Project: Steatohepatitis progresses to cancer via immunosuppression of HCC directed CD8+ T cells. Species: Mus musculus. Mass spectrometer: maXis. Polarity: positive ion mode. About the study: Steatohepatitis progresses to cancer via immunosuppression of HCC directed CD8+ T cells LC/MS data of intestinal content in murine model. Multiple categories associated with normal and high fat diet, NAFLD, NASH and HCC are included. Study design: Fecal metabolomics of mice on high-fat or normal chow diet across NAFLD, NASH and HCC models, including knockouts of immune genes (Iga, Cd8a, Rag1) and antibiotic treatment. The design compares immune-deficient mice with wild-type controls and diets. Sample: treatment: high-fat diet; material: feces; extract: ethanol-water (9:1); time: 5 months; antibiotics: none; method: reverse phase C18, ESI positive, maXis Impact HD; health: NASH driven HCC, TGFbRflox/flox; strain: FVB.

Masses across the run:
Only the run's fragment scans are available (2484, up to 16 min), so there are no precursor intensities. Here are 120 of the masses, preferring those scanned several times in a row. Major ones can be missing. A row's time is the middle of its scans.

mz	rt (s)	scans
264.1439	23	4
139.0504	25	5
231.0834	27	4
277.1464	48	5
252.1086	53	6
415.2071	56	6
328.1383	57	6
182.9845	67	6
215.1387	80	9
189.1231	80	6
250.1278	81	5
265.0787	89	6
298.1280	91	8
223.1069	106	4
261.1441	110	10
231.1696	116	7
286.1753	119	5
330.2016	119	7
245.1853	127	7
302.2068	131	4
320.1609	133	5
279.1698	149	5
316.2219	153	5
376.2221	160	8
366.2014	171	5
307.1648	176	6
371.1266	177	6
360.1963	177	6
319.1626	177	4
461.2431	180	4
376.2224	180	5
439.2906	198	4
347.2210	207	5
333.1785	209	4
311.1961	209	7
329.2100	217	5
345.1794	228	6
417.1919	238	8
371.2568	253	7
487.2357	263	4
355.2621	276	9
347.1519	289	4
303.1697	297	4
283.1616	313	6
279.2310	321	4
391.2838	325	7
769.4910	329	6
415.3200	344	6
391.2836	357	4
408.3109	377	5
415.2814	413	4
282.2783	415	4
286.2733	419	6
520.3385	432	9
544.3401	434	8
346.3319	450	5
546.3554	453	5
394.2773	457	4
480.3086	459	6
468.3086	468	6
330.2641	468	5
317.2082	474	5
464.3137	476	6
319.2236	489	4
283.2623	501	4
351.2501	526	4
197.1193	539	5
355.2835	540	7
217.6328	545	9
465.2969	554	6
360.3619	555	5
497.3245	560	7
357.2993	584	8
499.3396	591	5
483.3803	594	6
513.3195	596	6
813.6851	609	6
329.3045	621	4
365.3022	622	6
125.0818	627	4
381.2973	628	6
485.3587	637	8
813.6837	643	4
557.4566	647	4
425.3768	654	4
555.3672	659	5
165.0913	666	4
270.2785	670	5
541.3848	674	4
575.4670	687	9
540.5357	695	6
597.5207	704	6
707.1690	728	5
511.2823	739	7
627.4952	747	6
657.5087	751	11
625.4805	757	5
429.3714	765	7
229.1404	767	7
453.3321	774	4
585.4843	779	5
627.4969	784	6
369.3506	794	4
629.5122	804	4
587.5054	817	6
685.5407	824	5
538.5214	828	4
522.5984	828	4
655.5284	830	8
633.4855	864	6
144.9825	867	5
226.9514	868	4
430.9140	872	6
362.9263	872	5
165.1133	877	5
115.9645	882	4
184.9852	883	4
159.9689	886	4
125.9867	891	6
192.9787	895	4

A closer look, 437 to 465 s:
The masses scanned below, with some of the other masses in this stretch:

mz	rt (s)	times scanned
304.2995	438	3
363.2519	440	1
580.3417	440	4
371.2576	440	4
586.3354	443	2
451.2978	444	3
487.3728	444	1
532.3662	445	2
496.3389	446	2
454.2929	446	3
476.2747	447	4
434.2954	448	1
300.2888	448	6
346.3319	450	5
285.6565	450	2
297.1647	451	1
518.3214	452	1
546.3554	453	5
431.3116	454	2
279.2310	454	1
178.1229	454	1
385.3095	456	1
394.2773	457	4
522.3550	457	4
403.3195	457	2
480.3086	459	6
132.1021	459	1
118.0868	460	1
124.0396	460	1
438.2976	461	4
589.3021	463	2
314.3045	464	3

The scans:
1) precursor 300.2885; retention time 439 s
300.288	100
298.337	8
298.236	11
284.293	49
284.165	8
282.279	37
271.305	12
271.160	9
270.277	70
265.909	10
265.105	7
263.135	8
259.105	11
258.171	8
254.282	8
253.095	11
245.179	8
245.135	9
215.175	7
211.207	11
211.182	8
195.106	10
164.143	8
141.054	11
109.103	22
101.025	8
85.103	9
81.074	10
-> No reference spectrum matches. No formula scored well. Losses from the precursor: H2O to 282.279.

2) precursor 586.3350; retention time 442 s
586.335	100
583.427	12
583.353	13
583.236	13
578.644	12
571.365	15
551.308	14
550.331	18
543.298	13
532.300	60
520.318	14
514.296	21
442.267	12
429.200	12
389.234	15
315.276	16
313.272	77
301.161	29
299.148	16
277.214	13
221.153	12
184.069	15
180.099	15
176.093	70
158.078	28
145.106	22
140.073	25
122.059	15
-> Ion formula probably C26H53NO11P+. A better scan would help confirm this.

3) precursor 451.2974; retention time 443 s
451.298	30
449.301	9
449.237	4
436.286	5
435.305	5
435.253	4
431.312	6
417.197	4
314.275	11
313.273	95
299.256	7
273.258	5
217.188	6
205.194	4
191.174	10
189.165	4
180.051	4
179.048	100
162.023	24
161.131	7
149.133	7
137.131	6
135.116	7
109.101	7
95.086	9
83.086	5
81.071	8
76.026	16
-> Ion formula probably C25H43N2O3S+. A better scan would help confirm this.
Ranked candidates for C25H42N2O3S [M+H]+: S-[(2E,6E,10E)-geranylgeranyl]-cysteinylglycine, CC(C)=CCCC(C)=CCCC(C)=CCCC(C)=CCSCC(N)C(=O)NCC(=O)O (0.22); something else (0.78)
Peak assignments: 451.298 C25H43N2O3S+ (precursor); 313.273 C19H37O3+; 273.258 C20H33+; 205.194 C15H25+; 179.048 C5H11N2O3S+; 149.133 C11H17+; 135.116 C10H15+; 109.101 C8H13+; 95.086 C7H11+; 83.086 C6H11+

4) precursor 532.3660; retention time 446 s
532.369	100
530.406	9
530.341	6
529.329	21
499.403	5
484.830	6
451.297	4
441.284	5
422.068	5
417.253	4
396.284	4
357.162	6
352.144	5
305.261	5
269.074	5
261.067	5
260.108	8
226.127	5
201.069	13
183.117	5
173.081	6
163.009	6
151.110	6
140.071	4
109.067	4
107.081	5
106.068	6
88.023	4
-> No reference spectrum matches. No formula scored well. Low-mass fragments fit 140.071 C7H10NO2+, 107.081 C3H11N2O2+.

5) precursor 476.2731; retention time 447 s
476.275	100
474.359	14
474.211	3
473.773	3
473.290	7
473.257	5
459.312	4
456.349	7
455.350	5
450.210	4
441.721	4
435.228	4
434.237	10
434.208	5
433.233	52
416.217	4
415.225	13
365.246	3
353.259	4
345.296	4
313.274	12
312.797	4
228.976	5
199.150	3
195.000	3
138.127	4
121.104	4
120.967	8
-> Probably LPE 16:0, C21H44NO7P, as [M+Na]+.
Peak assignments: 476.275 C21H44NNaO7P+ (precursor); 433.233 C19H39NaO7P+ (C2H5N lost); 416.217 C18H36NNaO6P+ (C3H8O lost); 365.246 C18H38O5P+; 313.274 C19H37O3+; 138.127 C9H16N+

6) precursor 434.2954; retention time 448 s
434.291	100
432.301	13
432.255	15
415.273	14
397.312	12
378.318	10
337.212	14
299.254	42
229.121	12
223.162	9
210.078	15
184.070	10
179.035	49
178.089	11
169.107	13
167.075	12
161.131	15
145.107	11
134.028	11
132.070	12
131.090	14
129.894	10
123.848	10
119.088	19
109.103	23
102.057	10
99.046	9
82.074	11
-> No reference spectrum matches. No formula scored well.

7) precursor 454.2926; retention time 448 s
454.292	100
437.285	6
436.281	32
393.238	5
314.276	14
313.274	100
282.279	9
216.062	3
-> Appears at about the same time as scan 5, and the two masses fit one molecule, C21H44NO7P, as [M+Na]+ there and [M+H]+ here. Level 3: LPE 16:0 | C21H44NO7P | [M+H]+. The spectrum gives chain length, not branching or attachment site.
Peak assignments: 454.292 C21H45NO7P+ (precursor); 436.281 C21H43NO6P+ (H2O lost); 393.238 C19H38O6P+ (C2H7NO lost); 313.274 C19H37O3+; 282.279 C18H36NO+

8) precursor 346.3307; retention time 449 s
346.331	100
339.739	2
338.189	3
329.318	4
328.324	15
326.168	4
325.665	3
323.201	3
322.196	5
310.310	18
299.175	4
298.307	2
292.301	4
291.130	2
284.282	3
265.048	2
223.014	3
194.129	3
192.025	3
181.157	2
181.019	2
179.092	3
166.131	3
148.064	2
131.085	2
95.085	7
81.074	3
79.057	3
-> Composition C20H44NO3+; not identified further.

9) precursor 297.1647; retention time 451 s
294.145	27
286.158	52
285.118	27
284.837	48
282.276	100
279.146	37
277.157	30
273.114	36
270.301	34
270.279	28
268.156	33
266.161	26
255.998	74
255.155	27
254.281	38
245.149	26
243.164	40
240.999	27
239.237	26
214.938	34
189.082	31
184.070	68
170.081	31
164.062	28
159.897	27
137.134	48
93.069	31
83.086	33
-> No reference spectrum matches. No formula scored well. Losses from the precursor: C2H2O to 255.155. Low-mass fragments fit 93.069 C7H9+.

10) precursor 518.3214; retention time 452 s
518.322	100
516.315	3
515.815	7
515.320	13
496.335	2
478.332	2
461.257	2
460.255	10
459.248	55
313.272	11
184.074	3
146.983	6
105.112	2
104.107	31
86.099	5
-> A weak lead: LPC 16:0, C24H50NO7P, [M+Na]+.
Peak assignments: 518.322 C24H50NNaO7P+ (precursor); 459.248 C21H41NaO7P+ (C3H9N lost); 104.107 C5H14NO+

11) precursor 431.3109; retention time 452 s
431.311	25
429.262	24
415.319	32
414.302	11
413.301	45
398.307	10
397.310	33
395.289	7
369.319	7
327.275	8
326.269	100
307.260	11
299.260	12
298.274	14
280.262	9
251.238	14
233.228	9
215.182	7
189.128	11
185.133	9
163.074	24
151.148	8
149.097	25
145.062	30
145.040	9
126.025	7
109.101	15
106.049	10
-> Ion formula probably C22H43N2O6+.
Peak assignments: 431.311 C22H43N2O6+ (precursor); 413.301 C22H41N2O5+ (H2O lost); 395.289 C22H39N2O4+ (2 H2O lost); 326.269 C19H36NO3+; 307.260 C15H35N2O4+; 299.260 C21H33N+•; 298.274 C18H36NO2+; 189.128 C13H17O+; 185.133 C14H17+; 151.148 C11H19+; 149.097 C10H13O+; 145.040 C8H5N2O+; 109.101 C8H13+

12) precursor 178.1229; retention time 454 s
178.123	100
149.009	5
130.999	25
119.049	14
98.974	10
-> Composition C11H16NO+; not identified further. A better scan would help confirm this.

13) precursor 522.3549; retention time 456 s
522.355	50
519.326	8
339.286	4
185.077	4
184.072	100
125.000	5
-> Composition C26H53NO7P+; not identified further. A better scan would help confirm this.
Peak assignments: 522.355 C26H53NO7P+ (precursor); 184.072 C5H15NO4P+; 125.000 C2H6O4P+

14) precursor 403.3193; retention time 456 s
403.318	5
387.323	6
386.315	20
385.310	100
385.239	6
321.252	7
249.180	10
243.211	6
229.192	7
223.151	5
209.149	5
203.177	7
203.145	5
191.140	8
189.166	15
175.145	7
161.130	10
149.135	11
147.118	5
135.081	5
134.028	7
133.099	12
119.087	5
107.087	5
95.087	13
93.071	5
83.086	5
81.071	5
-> Composition C26H43O3+; not identified further. A better scan would help confirm this.
Ranked candidates: CC(CCC(C)C1CCC2C3CC=C4CC(O)CCC4(C)C3CCC12C)C(=O)O as [M+H]+ (0.13); CC(CC(C)C1CCC2C3C(O)C(C)C4CC(O)CCC4(C)C3CCC12C)C(=O)O as [M+H-H2O]+ (0.07); something else (0.80)
Peak assignments: 403.318 C26H43O3+ (precursor); 385.310 C26H41O2+ (H2O lost); 243.211 C18H27+; 135.081 C9H11O+; 93.071 C7H9+; 83.086 C6H11+

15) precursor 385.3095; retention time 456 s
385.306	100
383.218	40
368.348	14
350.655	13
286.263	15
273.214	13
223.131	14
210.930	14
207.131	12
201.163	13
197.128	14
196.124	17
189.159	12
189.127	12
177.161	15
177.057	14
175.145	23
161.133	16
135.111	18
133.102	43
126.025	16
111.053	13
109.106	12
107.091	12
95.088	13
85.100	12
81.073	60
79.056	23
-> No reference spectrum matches. No formula scored well. Low-mass fragments fit 161.133 C12H17+, 133.102 C10H13+.

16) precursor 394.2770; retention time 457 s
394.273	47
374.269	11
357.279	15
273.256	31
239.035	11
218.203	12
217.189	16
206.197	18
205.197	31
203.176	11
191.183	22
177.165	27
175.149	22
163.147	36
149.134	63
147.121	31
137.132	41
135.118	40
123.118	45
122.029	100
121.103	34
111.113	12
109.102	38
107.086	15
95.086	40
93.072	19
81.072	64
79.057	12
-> Composition C23H40NO2S+; not identified further. A better scan would help confirm this.

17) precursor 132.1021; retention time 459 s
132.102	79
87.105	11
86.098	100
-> Ion formula probably C6H14NO2+.

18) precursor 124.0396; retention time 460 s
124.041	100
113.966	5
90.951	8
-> Ion formula probably C6H6NO2+. A better scan would help confirm this.

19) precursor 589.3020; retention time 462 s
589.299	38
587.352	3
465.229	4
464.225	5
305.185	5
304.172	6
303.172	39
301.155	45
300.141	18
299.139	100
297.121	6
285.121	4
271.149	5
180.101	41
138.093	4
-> Tentatively C=CC1=C(C)C(Cc2[nH]c(Cc3[nH]c(C=C4NC(=O)C(C)=C4CC)c(C)c3CCC(=O)O)c(CCC(=O)O)c2C)NC1=O or a related isomer (C33H40N4O6, [M+H]+).
Peak assignments: 589.299 C33H41N4O6+ (precursor); 465.229 C28H33O6+; 305.185 C17H25N2O3+; 303.172 C17H23N2O3+; 301.155 C17H21N2O3+; 299.139 C17H19N2O3+; 271.149 C21H19+; 180.101 C10H14NO2+

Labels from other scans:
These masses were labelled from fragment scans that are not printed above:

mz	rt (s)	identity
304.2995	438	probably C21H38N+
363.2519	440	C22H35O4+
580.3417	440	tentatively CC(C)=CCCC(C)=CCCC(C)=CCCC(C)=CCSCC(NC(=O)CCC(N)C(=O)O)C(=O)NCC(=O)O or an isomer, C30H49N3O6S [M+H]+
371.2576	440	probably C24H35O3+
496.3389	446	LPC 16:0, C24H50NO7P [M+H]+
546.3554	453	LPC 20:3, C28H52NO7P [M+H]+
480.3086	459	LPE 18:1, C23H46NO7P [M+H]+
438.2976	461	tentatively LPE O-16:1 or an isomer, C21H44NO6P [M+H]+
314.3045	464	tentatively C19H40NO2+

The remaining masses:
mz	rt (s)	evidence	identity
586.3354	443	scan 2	tentatively C26H53NO11P+
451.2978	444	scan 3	tentatively C25H43N2O3S+
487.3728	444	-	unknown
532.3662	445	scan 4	unknown
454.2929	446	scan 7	LPE 16:0, C21H44NO7P [M+H]+
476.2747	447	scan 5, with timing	probably [M+Na]+ of the molecule that gives 454.2929 (LPE 16:0)
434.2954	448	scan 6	unknown
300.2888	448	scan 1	unknown
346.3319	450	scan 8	probably C20H44NO3+
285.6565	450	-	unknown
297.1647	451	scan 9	unknown
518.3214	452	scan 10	tentatively LPC 16:0, C24H50NO7P [M+Na]+
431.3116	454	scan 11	tentatively C22H43N2O6+
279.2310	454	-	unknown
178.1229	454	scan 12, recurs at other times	probably C11H16NO+ (perhaps background, or a peak's tail)
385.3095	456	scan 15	unknown
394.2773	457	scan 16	probably C23H40NO2S+
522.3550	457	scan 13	probably C26H53NO7P+
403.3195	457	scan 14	probably C26H43O3+
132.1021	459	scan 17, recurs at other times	tentatively C6H14NO2+ (perhaps background, or a peak's tail)
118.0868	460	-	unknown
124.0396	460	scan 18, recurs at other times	tentatively C6H6NO2+ (perhaps background, or a peak's tail)
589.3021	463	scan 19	tentatively C=CC1=C(C)C(Cc2[nH]c(Cc3[nH]c(C=C4NC(=O)C(C)=C4CC)c(C)c3CCC(=O)O)c(CCC(=O)O)c2C)NC1=O or an isomer, C33H40N4O6 [M+H]+

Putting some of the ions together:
- At 446 s, 2 masses probably come from one molecule, LPE 16:0 (C21H44NO7P): 454.2929 [M+H]+ and 476.2747 [M+Na]+.